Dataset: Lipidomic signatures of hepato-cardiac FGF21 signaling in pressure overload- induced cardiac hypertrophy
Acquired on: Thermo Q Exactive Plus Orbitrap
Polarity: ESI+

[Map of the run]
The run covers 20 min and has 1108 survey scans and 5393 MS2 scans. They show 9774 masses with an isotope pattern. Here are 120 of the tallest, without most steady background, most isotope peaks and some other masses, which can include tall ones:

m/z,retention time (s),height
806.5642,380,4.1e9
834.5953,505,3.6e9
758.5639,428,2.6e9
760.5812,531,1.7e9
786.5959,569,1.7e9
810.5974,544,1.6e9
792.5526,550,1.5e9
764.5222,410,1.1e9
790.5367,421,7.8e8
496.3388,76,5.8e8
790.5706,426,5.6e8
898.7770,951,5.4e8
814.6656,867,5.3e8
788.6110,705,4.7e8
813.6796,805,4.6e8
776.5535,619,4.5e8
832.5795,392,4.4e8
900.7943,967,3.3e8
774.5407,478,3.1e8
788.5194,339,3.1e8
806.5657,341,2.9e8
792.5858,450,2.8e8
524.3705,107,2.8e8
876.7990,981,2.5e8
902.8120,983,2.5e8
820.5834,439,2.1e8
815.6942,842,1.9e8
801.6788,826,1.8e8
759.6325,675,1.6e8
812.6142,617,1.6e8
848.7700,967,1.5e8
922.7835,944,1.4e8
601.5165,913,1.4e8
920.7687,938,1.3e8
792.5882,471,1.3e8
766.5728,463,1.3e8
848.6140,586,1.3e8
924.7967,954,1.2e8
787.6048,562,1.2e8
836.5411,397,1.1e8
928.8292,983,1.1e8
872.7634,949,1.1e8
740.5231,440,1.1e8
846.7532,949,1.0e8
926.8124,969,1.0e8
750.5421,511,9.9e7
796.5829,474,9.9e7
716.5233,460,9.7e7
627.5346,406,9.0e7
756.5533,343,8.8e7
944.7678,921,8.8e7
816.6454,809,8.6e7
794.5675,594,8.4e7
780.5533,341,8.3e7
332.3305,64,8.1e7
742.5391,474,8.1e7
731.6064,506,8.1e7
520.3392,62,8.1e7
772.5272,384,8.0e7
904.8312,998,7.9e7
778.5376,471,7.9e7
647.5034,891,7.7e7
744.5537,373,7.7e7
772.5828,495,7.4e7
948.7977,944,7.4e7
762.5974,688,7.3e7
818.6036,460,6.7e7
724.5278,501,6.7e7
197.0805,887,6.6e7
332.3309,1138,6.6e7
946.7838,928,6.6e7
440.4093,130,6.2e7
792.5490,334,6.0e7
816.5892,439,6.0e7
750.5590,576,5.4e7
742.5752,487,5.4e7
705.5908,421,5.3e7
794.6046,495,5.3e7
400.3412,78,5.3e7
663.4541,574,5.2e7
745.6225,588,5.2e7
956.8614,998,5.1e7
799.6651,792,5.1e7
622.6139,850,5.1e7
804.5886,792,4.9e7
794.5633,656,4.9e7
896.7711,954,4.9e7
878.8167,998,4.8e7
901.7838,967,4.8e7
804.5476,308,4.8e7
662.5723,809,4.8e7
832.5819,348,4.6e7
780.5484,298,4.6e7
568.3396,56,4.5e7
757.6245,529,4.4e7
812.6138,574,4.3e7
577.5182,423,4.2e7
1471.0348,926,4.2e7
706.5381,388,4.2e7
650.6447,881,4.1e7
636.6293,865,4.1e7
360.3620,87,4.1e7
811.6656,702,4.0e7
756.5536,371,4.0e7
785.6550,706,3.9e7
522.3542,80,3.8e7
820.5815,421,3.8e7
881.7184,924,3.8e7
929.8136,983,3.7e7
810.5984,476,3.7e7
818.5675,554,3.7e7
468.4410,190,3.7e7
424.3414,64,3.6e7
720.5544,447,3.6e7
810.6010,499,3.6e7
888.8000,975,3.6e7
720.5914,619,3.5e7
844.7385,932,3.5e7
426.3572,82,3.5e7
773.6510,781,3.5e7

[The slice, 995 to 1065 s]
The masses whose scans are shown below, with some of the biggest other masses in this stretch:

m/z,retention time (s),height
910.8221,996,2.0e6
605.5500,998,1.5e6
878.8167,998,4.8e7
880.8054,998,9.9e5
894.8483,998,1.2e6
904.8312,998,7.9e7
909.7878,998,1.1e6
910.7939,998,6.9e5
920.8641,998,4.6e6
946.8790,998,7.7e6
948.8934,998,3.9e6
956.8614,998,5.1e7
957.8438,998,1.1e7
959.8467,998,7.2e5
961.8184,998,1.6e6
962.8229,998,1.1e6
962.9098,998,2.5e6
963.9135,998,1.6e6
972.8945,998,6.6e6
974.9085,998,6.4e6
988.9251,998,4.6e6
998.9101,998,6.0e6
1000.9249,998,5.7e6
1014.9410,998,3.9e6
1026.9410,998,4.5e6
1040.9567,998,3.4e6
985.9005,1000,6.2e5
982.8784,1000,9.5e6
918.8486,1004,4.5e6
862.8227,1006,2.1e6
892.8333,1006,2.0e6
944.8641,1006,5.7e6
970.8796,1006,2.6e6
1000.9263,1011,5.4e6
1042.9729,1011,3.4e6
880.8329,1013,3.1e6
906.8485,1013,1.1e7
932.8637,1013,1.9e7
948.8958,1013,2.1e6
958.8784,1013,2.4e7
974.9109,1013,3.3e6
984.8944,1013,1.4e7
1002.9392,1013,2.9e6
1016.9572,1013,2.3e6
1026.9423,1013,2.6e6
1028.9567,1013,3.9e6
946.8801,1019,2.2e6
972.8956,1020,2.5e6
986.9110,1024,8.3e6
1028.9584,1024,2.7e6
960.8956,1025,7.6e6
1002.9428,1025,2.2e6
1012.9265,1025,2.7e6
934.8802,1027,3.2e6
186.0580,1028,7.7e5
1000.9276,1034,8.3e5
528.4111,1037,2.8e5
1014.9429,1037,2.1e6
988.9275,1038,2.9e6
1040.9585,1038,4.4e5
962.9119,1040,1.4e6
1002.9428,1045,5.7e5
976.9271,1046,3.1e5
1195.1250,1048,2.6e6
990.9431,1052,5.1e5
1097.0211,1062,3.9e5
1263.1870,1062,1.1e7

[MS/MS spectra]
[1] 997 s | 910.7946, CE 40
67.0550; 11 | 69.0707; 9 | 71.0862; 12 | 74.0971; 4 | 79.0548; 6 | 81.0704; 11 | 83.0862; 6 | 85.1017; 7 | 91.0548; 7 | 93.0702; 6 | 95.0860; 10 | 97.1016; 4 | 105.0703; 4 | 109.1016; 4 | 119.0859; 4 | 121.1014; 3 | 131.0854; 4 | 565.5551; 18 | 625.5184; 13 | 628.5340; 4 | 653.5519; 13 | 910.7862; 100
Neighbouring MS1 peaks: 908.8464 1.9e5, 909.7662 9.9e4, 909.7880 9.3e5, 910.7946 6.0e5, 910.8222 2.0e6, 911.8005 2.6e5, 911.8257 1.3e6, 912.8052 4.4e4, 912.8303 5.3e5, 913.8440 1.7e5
Tentative composition C57H106NaO6+. The spectrum may be mixed.

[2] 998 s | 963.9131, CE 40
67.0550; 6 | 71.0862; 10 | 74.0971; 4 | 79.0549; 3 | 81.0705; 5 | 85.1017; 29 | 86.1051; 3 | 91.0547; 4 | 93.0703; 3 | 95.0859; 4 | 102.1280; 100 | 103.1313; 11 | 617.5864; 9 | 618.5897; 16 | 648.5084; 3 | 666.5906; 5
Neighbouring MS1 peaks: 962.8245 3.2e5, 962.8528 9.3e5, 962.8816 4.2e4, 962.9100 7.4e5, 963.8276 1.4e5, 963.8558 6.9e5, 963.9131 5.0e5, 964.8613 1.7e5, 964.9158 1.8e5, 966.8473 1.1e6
Ion formula C61H120NO6+; adduct and structure open. (p = 0.94) Class: Glycerolipids. The selected precursor is its M+1 isotope peak. The spectrum may be mixed.

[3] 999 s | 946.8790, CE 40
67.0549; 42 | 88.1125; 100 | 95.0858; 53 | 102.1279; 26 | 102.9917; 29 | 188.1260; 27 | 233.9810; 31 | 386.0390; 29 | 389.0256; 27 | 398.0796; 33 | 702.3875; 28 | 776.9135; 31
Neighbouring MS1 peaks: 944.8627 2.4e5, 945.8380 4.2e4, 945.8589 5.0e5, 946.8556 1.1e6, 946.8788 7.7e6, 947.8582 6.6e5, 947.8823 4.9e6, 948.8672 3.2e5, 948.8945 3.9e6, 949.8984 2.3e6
Tentative composition C60H116NO6+.

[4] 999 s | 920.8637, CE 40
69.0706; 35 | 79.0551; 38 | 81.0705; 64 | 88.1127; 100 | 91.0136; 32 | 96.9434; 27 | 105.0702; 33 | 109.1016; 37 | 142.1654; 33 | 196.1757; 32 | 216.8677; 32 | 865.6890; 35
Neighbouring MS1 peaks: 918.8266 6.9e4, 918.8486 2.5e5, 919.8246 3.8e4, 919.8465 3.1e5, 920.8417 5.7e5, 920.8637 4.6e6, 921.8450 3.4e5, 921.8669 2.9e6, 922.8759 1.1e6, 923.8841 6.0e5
Tentative composition C58H114NO6+. (p = 0.86).
Annotated peaks:
- 69.0706 = C5H9+
- 79.0551 = C6H7+
- 81.0705 = C6H9+
- 105.0702 = C8H9+
- 109.1016 = C8H13+

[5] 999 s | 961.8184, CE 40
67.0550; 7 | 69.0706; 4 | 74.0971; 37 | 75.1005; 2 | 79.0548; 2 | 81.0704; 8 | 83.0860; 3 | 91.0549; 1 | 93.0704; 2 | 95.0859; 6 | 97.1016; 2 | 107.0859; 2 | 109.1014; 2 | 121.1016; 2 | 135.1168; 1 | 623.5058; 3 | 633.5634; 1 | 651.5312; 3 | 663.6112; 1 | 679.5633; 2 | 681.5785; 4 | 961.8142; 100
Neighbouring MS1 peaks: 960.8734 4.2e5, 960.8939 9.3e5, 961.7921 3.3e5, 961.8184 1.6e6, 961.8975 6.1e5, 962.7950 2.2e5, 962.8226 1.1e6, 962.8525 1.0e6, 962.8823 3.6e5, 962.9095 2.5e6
Low-mass fragments fit 109.1014 C8H13+, 97.1016 C7H13+, 95.0859 C7H11+, 93.0704 C7H9+, 83.0860 C6H11+, 81.0704 C6H9+, 79.0548 C6H7+, 74.0971 C4H12N+, 69.0706 C5H9+, 67.0550 C5H7+.

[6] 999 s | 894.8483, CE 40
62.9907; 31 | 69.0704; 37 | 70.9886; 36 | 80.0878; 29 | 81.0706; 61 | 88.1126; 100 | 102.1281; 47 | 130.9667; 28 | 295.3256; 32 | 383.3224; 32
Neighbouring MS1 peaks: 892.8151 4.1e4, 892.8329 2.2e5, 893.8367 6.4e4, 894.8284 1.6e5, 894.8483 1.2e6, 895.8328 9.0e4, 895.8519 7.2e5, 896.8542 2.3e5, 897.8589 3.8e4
Tentative composition C56H112NO6+. (p = 0.86).
Annotated peaks:
- 69.0704 = C5H9+
- 81.0706 = C6H9+

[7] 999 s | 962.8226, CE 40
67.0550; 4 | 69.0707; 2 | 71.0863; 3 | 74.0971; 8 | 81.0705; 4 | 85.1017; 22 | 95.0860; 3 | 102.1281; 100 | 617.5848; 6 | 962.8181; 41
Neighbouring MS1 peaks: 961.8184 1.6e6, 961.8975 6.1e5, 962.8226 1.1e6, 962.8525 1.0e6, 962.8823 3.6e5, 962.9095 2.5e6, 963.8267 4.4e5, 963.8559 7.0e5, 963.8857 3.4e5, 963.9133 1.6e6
Low-mass fragments fit 102.1281 C6H16N+, 85.1017 C6H13+, 74.0971 C4H12N+. The spectrum may be mixed.

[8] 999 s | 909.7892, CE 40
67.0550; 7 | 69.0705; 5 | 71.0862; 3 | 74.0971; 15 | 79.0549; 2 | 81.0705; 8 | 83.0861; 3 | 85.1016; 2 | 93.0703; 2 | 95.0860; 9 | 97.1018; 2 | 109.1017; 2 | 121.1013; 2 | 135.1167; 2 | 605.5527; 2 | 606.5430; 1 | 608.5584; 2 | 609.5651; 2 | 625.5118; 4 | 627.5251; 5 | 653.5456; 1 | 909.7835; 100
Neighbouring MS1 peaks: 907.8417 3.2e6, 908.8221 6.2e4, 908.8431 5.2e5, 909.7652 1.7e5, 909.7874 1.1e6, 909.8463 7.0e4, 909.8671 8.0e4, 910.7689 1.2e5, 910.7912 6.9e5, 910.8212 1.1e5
Low-mass fragments fit 135.1167 C10H15+, 121.1013 C9H13+, 109.1017 C8H13+, 97.1018 C7H13+, 95.0860 C7H11+, 93.0703 C7H9+, 85.1016 C6H13+, 83.0861 C6H11+, 81.0705 C6H9+, 79.0549 C6H7+, 74.0971 C4H12N+, 71.0862 C5H11+, 69.0705 C5H9+, 67.0550 C5H7+.

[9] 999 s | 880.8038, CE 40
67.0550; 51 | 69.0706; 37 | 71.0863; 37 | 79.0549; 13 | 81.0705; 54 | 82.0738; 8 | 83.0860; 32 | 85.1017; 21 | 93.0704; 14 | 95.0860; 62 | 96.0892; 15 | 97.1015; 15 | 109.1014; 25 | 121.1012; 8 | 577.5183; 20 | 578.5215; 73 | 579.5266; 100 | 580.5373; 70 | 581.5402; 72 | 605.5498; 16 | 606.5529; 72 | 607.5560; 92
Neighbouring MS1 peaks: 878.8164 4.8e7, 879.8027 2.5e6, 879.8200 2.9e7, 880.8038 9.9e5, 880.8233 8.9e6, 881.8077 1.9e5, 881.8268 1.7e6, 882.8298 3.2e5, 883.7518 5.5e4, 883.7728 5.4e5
Low-mass fragments fit 121.1012 C9H13+, 109.1014 C8H13+, 97.1015 C7H13+, 95.0860 C7H11+, 93.0704 C7H9+, 85.1017 C6H13+, 83.0860 C6H11+, 81.0705 C6H9+, 79.0549 C6H7+, 71.0863 C5H11+, 69.0706 C5H9+, 67.0550 C5H7+. The spectrum may be mixed.

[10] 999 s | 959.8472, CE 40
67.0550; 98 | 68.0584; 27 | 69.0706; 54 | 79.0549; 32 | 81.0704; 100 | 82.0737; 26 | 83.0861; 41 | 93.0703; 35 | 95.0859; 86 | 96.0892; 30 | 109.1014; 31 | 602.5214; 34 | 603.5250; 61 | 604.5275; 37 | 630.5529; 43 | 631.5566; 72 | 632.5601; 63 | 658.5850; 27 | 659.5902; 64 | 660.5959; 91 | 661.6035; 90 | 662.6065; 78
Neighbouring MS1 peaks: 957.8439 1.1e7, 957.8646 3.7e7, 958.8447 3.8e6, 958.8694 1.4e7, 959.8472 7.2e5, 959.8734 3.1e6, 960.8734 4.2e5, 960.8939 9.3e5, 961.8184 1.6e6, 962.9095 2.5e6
Low-mass fragments fit 109.1014 C8H13+, 95.0859 C7H11+, 93.0703 C7H9+, 83.0861 C6H11+, 81.0704 C6H9+, 79.0549 C6H7+, 69.0706 C5H9+, 67.0550 C5H7+. The spectrum may be mixed.

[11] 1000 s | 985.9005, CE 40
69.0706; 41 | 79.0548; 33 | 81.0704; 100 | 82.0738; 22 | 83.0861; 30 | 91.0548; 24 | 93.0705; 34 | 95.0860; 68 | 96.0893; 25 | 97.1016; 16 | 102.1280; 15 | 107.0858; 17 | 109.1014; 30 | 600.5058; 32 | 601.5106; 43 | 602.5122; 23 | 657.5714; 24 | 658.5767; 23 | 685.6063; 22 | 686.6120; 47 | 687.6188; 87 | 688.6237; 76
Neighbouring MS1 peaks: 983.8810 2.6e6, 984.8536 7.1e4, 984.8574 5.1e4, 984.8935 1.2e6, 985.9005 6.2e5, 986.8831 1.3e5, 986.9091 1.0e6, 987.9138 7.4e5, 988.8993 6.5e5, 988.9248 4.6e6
Tentative composition C63H118NO6+. The selected precursor is its M+1 isotope peak. (p = 0.76)

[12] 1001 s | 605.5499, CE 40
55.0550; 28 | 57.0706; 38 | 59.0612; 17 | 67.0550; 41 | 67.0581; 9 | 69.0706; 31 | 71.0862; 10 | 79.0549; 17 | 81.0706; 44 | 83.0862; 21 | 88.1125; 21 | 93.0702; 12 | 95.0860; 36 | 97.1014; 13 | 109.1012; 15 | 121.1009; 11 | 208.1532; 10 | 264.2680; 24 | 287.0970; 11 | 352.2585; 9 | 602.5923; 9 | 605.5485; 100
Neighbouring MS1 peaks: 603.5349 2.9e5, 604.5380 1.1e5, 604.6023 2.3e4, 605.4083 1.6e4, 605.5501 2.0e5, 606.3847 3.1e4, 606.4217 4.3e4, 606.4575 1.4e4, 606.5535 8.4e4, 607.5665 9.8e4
Low-mass fragments fit 121.1009 C9H13+, 109.1012 C8H13+, 97.1014 C7H13+, 95.0860 C7H11+, 93.0702 C7H9+, 88.1125 C5H14N+, 83.0862 C6H11+, 81.0706 C6H9+, 79.0549 C6H7+, 71.0862 C5H11+, 69.0706 C5H9+, 67.0550 C5H7+, 59.0612 C2H7N2+, 57.0706 C4H9+, 55.0550 C4H7+.

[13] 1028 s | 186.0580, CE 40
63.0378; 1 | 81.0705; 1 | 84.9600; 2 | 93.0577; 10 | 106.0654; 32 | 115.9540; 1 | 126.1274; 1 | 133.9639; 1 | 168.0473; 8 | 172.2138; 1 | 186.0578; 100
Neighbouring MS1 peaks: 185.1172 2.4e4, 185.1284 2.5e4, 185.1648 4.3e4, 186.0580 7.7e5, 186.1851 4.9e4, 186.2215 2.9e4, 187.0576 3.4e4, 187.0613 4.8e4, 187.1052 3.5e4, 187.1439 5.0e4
Tentative composition C8H12NO2S+. (p = 0.62).
Annotated peaks:
- 93.0577 = C6H7N+•
- 106.0654 = C7H8N+
- 168.0473 = C8H10NOS+
- 186.0578 = C8H12NO2S+ (precursor)

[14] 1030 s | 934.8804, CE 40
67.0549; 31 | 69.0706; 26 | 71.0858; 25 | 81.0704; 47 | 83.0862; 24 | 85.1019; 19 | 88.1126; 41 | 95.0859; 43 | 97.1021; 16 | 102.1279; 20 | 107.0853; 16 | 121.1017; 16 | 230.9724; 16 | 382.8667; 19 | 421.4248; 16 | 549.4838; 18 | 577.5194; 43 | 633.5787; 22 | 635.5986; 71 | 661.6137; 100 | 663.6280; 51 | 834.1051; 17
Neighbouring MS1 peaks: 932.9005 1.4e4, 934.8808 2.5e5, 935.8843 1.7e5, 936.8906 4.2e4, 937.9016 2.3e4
Ion formula C59H116NO6+; adduct and structure open. (p = 0.94). Class: Glycerolipids.
Annotated peaks:
- 67.0549 = C5H7+
- 69.0706 = C5H9+
- 71.0858 = C5H11+
- 81.0704 = C6H9+
- 83.0862 = C6H11+
- 85.1019 = C6H13+
- 95.0859 = C7H11+
- 97.1021 = C7H13+
- 107.0853 = C8H11+
- 121.1017 = C9H13+
- 577.5194 = C37H69O4+
- 635.5986 = C41H79O4+
- 661.6137 = C43H81O4+
- 663.6280 = C43H83O4+

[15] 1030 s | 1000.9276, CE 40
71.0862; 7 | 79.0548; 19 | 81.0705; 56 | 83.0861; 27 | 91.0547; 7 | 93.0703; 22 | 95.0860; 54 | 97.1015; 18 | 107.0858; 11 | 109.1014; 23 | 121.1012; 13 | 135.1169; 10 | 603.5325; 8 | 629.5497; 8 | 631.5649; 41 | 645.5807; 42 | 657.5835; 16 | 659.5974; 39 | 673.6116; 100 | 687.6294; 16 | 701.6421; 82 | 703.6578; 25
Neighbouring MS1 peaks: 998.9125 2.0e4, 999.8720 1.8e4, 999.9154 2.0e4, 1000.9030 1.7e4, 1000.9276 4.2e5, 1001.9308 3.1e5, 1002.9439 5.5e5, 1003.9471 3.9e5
Lipid: TG 61:3 (C64H118O6, [M+NH4]+). Sum composition; the individual chains are not resolved.
Annotated peaks:
- 71.0862 = C5H11+
- 79.0548 = C6H7+
- 81.0705 = C6H9+
- 83.0861 = C6H11+
- 91.0547 = C7H7+
- 93.0703 = C7H9+
- 95.0860 = C7H11+
- 97.1015 = C7H13+
- 107.0858 = C8H11+
- 109.1014 = C8H13+
- 121.1012 = C9H13+
- 135.1169 = C10H15+
- 629.5497 = C41H73O4+
- 631.5649 = C41H75O4+
- 645.5807 = C42H77O4+
- 657.5835 = C43H77O4+
- 659.5974 = C43H79O4+
- 673.6116 = C44H81O4+
- 687.6294 = C45H83O4+
- 701.6421 = C46H85O4+
- 703.6578 = C46H87O4+

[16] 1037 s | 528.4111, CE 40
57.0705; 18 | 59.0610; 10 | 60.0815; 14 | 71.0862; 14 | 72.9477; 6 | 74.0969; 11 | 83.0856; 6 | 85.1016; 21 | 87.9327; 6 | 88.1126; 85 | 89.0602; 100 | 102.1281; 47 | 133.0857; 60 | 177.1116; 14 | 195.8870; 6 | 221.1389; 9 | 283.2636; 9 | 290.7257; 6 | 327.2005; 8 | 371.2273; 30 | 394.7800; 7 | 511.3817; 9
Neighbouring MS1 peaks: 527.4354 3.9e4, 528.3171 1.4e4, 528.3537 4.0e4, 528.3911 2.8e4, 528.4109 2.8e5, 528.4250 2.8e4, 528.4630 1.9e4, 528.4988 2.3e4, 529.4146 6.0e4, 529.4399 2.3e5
Ion formula C26H58NO9+; adduct and structure open. (p = 0.92). Class: Organooxygen compounds.
Annotated peaks:
- 57.0705 = C4H9+
- 71.0862 = C5H11+
- 83.0856 = C6H11+
- 85.1016 = C6H13+
- 89.0602 = C4H9O2+
- 133.0857 = C6H13O3+
- 177.1116 = C8H17O4+
- 221.1389 = C10H21O5+
- 283.2636 = C18H35O2+
- 327.2005 = C14H31O8+
- 371.2273 = C16H35O9+

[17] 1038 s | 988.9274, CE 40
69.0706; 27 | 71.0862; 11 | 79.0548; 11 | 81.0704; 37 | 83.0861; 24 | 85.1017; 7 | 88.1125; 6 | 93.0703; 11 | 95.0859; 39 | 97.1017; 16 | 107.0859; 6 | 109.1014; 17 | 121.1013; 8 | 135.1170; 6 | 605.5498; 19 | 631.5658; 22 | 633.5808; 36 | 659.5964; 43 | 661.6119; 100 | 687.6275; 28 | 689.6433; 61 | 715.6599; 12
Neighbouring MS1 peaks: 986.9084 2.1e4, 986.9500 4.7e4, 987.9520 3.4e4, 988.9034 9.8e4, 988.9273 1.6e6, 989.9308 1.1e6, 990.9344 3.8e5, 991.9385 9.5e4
triacylglycerol; TG 60:2; C63H118O6; [M+NH4]+.
Annotated peaks:
- 69.0706 = C5H9+
- 71.0862 = C5H11+
- 79.0548 = C6H7+
- 81.0704 = C6H9+
- 83.0861 = C6H11+
- 85.1017 = C6H13+
- 88.1125 = C5H14N+
- 93.0703 = C7H9+
- 95.0859 = C7H11+
- 97.1017 = C7H13+
- 107.0859 = C8H11+
- 109.1014 = C8H13+
- 121.1013 = C9H13+
- 135.1170 = C10H15+
- 605.5498 = C39H73O4+
- 631.5658 = C41H75O4+
- 633.5808 = C41H77O4+
- 659.5964 = C43H79O4+
- 661.6119 = C43H81O4+
- 687.6275 = C45H83O4+
- 689.6433 = C45H85O4+
- 715.6599 = C47H87O4+

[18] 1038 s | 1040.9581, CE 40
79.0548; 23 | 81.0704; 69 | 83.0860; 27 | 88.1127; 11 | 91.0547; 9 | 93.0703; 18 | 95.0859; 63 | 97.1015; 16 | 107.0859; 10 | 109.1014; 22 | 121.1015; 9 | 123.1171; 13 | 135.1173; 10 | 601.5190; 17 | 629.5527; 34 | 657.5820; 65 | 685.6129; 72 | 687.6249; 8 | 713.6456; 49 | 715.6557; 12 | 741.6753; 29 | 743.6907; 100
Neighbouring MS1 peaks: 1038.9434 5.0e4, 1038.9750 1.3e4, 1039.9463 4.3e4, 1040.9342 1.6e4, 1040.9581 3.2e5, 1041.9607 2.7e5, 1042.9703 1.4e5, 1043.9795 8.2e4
Ion formula C67H126NO6+; adduct and structure open. (p = 0.95). Class: Glycerolipids.
Annotated peaks:
- 79.0548 = C6H7+
- 81.0704 = C6H9+
- 83.0860 = C6H11+
- 91.0547 = C7H7+
- 93.0703 = C7H9+
- 95.0859 = C7H11+
- 97.1015 = C7H13+
- 107.0859 = C8H11+
- 109.1014 = C8H13+
- 121.1015 = C9H13+
- 123.1171 = C9H15+
- 135.1173 = C10H15+
- 601.5190 = C39H69O4+
- 629.5527 = C41H73O4+
- 657.5820 = C43H77O4+
- 685.6129 = C45H81O4+
- 713.6456 = C47H85O4+
- 741.6753 = C49H89O4+
- 743.6907 = C49H91O4+

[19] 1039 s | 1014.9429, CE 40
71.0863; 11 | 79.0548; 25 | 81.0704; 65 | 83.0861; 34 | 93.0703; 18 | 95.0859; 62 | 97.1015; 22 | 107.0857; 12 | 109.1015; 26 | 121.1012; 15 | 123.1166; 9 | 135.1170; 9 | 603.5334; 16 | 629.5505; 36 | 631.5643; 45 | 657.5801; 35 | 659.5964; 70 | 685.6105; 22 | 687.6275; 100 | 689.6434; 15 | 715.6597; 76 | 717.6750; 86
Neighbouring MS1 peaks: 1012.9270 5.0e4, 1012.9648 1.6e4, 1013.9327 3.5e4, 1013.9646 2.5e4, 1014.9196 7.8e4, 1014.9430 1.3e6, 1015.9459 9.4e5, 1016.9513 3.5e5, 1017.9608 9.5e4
triacylglycerol; TG 62:3; C65H120O6; [M+NH4]+.
Annotated peaks:
- 71.0863 = C5H11+
- 79.0548 = C6H7+
- 81.0704 = C6H9+
- 83.0861 = C6H11+
- 93.0703 = C7H9+
- 95.0859 = C7H11+
- 97.1015 = C7H13+
- 107.0857 = C8H11+
- 109.1015 = C8H13+
- 121.1012 = C9H13+
- 123.1166 = C9H15+
- 135.1170 = C10H15+
- 603.5334 = C39H71O4+
- 629.5505 = C41H73O4+
- 631.5643 = C41H75O4+
- 657.5801 = C43H77O4+
- 659.5964 = C43H79O4+
- 687.6275 = C45H83O4+
- 689.6434 = C45H85O4+
- 715.6597 = C47H87O4+
- 717.6750 = C47H89O4+

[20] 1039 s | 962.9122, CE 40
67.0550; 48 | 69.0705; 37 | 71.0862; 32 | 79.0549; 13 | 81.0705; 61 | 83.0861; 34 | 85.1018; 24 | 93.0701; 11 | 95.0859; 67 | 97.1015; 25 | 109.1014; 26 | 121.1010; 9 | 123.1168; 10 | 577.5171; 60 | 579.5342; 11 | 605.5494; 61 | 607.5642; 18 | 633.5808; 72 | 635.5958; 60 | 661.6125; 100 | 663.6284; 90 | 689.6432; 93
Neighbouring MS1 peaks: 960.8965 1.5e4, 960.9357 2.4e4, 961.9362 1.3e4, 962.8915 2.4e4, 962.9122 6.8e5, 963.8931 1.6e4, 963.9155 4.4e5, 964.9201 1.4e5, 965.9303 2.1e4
triacylglycerol; TG 58:1; C61H116O6; [M+NH4]+.
Annotated peaks:
- 67.0550 = C5H7+
- 69.0705 = C5H9+
- 71.0862 = C5H11+
- 79.0549 = C6H7+
- 81.0705 = C6H9+
- 83.0861 = C6H11+
- 85.1018 = C6H13+
- 93.0701 = C7H9+
- 95.0859 = C7H11+
- 97.1015 = C7H13+
- 109.1014 = C8H13+
- 121.1010 = C9H13+
- 123.1168 = C9H15+
- 577.5171 = C37H69O4+
- 579.5342 = C37H71O4+
- 605.5494 = C39H73O4+
- 607.5642 = C39H75O4+
- 633.5808 = C41H77O4+
- 635.5958 = C41H79O4+
- 661.6125 = C43H81O4+
- 663.6284 = C43H83O4+
- 689.6432 = C45H85O4+

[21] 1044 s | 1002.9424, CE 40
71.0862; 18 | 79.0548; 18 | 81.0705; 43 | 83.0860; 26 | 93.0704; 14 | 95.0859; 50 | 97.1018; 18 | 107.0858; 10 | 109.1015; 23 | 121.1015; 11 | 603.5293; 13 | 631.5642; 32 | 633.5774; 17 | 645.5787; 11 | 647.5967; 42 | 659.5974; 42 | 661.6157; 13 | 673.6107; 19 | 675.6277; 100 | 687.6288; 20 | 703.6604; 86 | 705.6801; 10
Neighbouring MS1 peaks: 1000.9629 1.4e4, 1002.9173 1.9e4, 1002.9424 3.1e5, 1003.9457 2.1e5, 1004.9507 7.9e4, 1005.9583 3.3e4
triacylglycerol; TG 61:2; C64H120O6; [M+NH4]+.
Annotated peaks:
- 71.0862 = C5H11+
- 79.0548 = C6H7+
- 81.0705 = C6H9+
- 83.0860 = C6H11+
- 93.0704 = C7H9+
- 95.0859 = C7H11+
- 97.1018 = C7H13+
- 107.0858 = C8H11+
- 109.1015 = C8H13+
- 121.1015 = C9H13+
- 631.5642 = C41H75O4+
- 647.5967 = C42H79O4+
- 659.5974 = C43H79O4+
- 661.6157 = C43H81O4+
- 673.6107 = C44H81O4+
- 675.6277 = C44H83O4+
- 687.6288 = C45H83O4+
- 703.6604 = C46H87O4+
- 705.6801 = C46H89O4+

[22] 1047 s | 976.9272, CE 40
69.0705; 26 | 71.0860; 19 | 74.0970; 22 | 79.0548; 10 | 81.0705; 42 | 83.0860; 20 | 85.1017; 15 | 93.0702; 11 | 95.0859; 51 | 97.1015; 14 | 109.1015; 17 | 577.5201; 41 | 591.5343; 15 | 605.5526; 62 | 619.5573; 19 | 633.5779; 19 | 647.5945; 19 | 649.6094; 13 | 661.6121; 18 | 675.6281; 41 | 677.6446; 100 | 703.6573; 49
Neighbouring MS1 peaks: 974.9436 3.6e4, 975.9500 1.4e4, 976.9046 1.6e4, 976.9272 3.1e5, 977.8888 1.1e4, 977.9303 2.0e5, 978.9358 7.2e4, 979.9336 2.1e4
Ion formula C62H122NO6+; adduct and structure open. (p = 0.99). Class: Glycerolipids.
Annotated peaks:
- 69.0705 = C5H9+
- 71.0860 = C5H11+
- 79.0548 = C6H7+
- 81.0705 = C6H9+
- 83.0860 = C6H11+
- 85.1017 = C6H13+
- 93.0702 = C7H9+
- 95.0859 = C7H11+
- 97.1015 = C7H13+
- 109.1015 = C8H13+
- 577.5201 = C37H69O4+
- 591.5343 = C38H71O4+
- 605.5526 = C39H73O4+
- 619.5573 = C39H73NO4+•
- 661.6121 = C43H81O4+
- 675.6281 = C44H83O4+
- 677.6446 = C44H85O4+

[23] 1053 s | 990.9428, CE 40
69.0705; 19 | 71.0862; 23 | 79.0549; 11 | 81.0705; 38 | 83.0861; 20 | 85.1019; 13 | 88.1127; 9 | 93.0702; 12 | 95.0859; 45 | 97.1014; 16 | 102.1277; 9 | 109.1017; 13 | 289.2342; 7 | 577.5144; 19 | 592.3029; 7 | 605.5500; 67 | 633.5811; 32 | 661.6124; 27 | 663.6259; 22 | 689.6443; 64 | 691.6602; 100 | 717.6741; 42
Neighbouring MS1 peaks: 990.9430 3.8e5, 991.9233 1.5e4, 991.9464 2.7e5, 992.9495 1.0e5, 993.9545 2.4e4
triacylglycerol; TG 60:1; C63H120O6; [M+NH4]+.
Annotated peaks:
- 69.0705 = C5H9+
- 71.0862 = C5H11+
- 79.0549 = C6H7+
- 81.0705 = C6H9+
- 83.0861 = C6H11+
- 85.1019 = C6H13+
- 88.1127 = C5H14N+
- 93.0702 = C7H9+
- 95.0859 = C7H11+
- 97.1014 = C7H13+
- 102.1277 = C6H16N+
- 109.1017 = C8H13+
- 605.5500 = C39H73O4+
- 633.5811 = C41H77O4+
- 661.6124 = C43H81O4+
- 689.6443 = C45H85O4+
- 691.6602 = C45H87O4+
- 717.6741 = C47H89O4+

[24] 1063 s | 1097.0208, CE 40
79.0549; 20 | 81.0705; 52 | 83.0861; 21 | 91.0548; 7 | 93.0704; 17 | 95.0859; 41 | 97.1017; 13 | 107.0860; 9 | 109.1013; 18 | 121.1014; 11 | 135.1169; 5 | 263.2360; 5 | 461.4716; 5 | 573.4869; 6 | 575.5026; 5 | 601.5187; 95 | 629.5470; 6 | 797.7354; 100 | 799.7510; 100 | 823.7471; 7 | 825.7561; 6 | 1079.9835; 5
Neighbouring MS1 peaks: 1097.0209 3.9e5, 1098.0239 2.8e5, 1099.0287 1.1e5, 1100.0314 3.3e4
Tentative composition C71H134NO6+.
Annotated peaks:
- 79.0549 = C6H7+
- 81.0705 = C6H9+
- 83.0861 = C6H11+
- 91.0548 = C7H7+
- 93.0704 = C7H9+
- 95.0859 = C7H11+
- 97.1017 = C7H13+
- 107.0860 = C8H11+
- 109.1013 = C8H13+
- 121.1014 = C9H13+
- 135.1169 = C10H15+
- 461.4716 = C32H61O+
- 797.7354 = C53H97O4+
- 799.7510 = C53H99O4+

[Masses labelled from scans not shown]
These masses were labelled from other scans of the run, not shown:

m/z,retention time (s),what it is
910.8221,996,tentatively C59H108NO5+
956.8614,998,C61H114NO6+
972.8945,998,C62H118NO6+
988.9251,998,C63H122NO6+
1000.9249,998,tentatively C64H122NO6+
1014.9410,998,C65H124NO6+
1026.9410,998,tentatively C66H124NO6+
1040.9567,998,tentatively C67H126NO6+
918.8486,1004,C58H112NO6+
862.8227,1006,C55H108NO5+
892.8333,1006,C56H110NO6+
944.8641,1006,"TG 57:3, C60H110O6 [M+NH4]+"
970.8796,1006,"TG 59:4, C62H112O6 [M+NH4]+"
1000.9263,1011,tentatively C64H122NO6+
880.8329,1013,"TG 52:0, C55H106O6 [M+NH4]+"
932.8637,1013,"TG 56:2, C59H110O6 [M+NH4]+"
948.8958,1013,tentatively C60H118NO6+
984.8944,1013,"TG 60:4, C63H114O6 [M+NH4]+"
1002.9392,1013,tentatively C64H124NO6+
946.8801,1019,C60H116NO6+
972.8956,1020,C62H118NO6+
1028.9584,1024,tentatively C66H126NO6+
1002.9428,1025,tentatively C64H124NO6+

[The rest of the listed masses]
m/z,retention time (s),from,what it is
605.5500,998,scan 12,unlabelled
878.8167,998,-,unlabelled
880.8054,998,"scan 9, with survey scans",probably an isotope peak of 878.8167
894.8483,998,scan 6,tentatively C56H112NO6+
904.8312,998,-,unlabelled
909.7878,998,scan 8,unlabelled
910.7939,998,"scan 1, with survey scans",probably an isotope peak of 909.7878
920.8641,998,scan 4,tentatively C58H114NO6+
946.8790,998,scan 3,tentatively C60H116NO6+
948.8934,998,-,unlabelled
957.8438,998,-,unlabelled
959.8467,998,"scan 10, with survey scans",probably an isotope peak of 957.8438
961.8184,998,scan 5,unlabelled
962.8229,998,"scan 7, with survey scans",probably an isotope peak of 961.8184
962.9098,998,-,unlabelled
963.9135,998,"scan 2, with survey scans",probably an isotope peak of 962.9098
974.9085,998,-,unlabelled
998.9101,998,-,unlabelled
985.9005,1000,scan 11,perhaps an isotope peak of C63H118NO6+
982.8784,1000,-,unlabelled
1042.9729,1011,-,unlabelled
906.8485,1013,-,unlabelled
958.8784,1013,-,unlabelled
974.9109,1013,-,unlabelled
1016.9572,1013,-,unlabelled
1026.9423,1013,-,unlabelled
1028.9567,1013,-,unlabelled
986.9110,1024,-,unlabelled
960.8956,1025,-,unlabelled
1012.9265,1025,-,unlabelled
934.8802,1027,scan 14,C59H116NO6+
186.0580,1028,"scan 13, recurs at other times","tentatively C8H12NO2S+ (perhaps background, or a peak's tail)"
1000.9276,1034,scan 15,"TG 61:3, C64H118O6 [M+NH4]+"
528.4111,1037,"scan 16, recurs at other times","C26H58NO9+ (perhaps background, or a peak's tail)"
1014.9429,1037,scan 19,"TG 62:3, C65H120O6 [M+NH4]+"
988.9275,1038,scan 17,"TG 60:2, C63H118O6 [M+NH4]+"
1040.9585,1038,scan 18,C67H126NO6+
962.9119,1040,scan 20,"TG 58:1, C61H116O6 [M+NH4]+"
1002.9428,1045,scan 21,"TG 61:2, C64H120O6 [M+NH4]+"
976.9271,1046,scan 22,C62H122NO6+
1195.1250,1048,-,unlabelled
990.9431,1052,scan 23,"TG 60:1, C63H120O6 [M+NH4]+"
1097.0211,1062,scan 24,tentatively C71H134NO6+
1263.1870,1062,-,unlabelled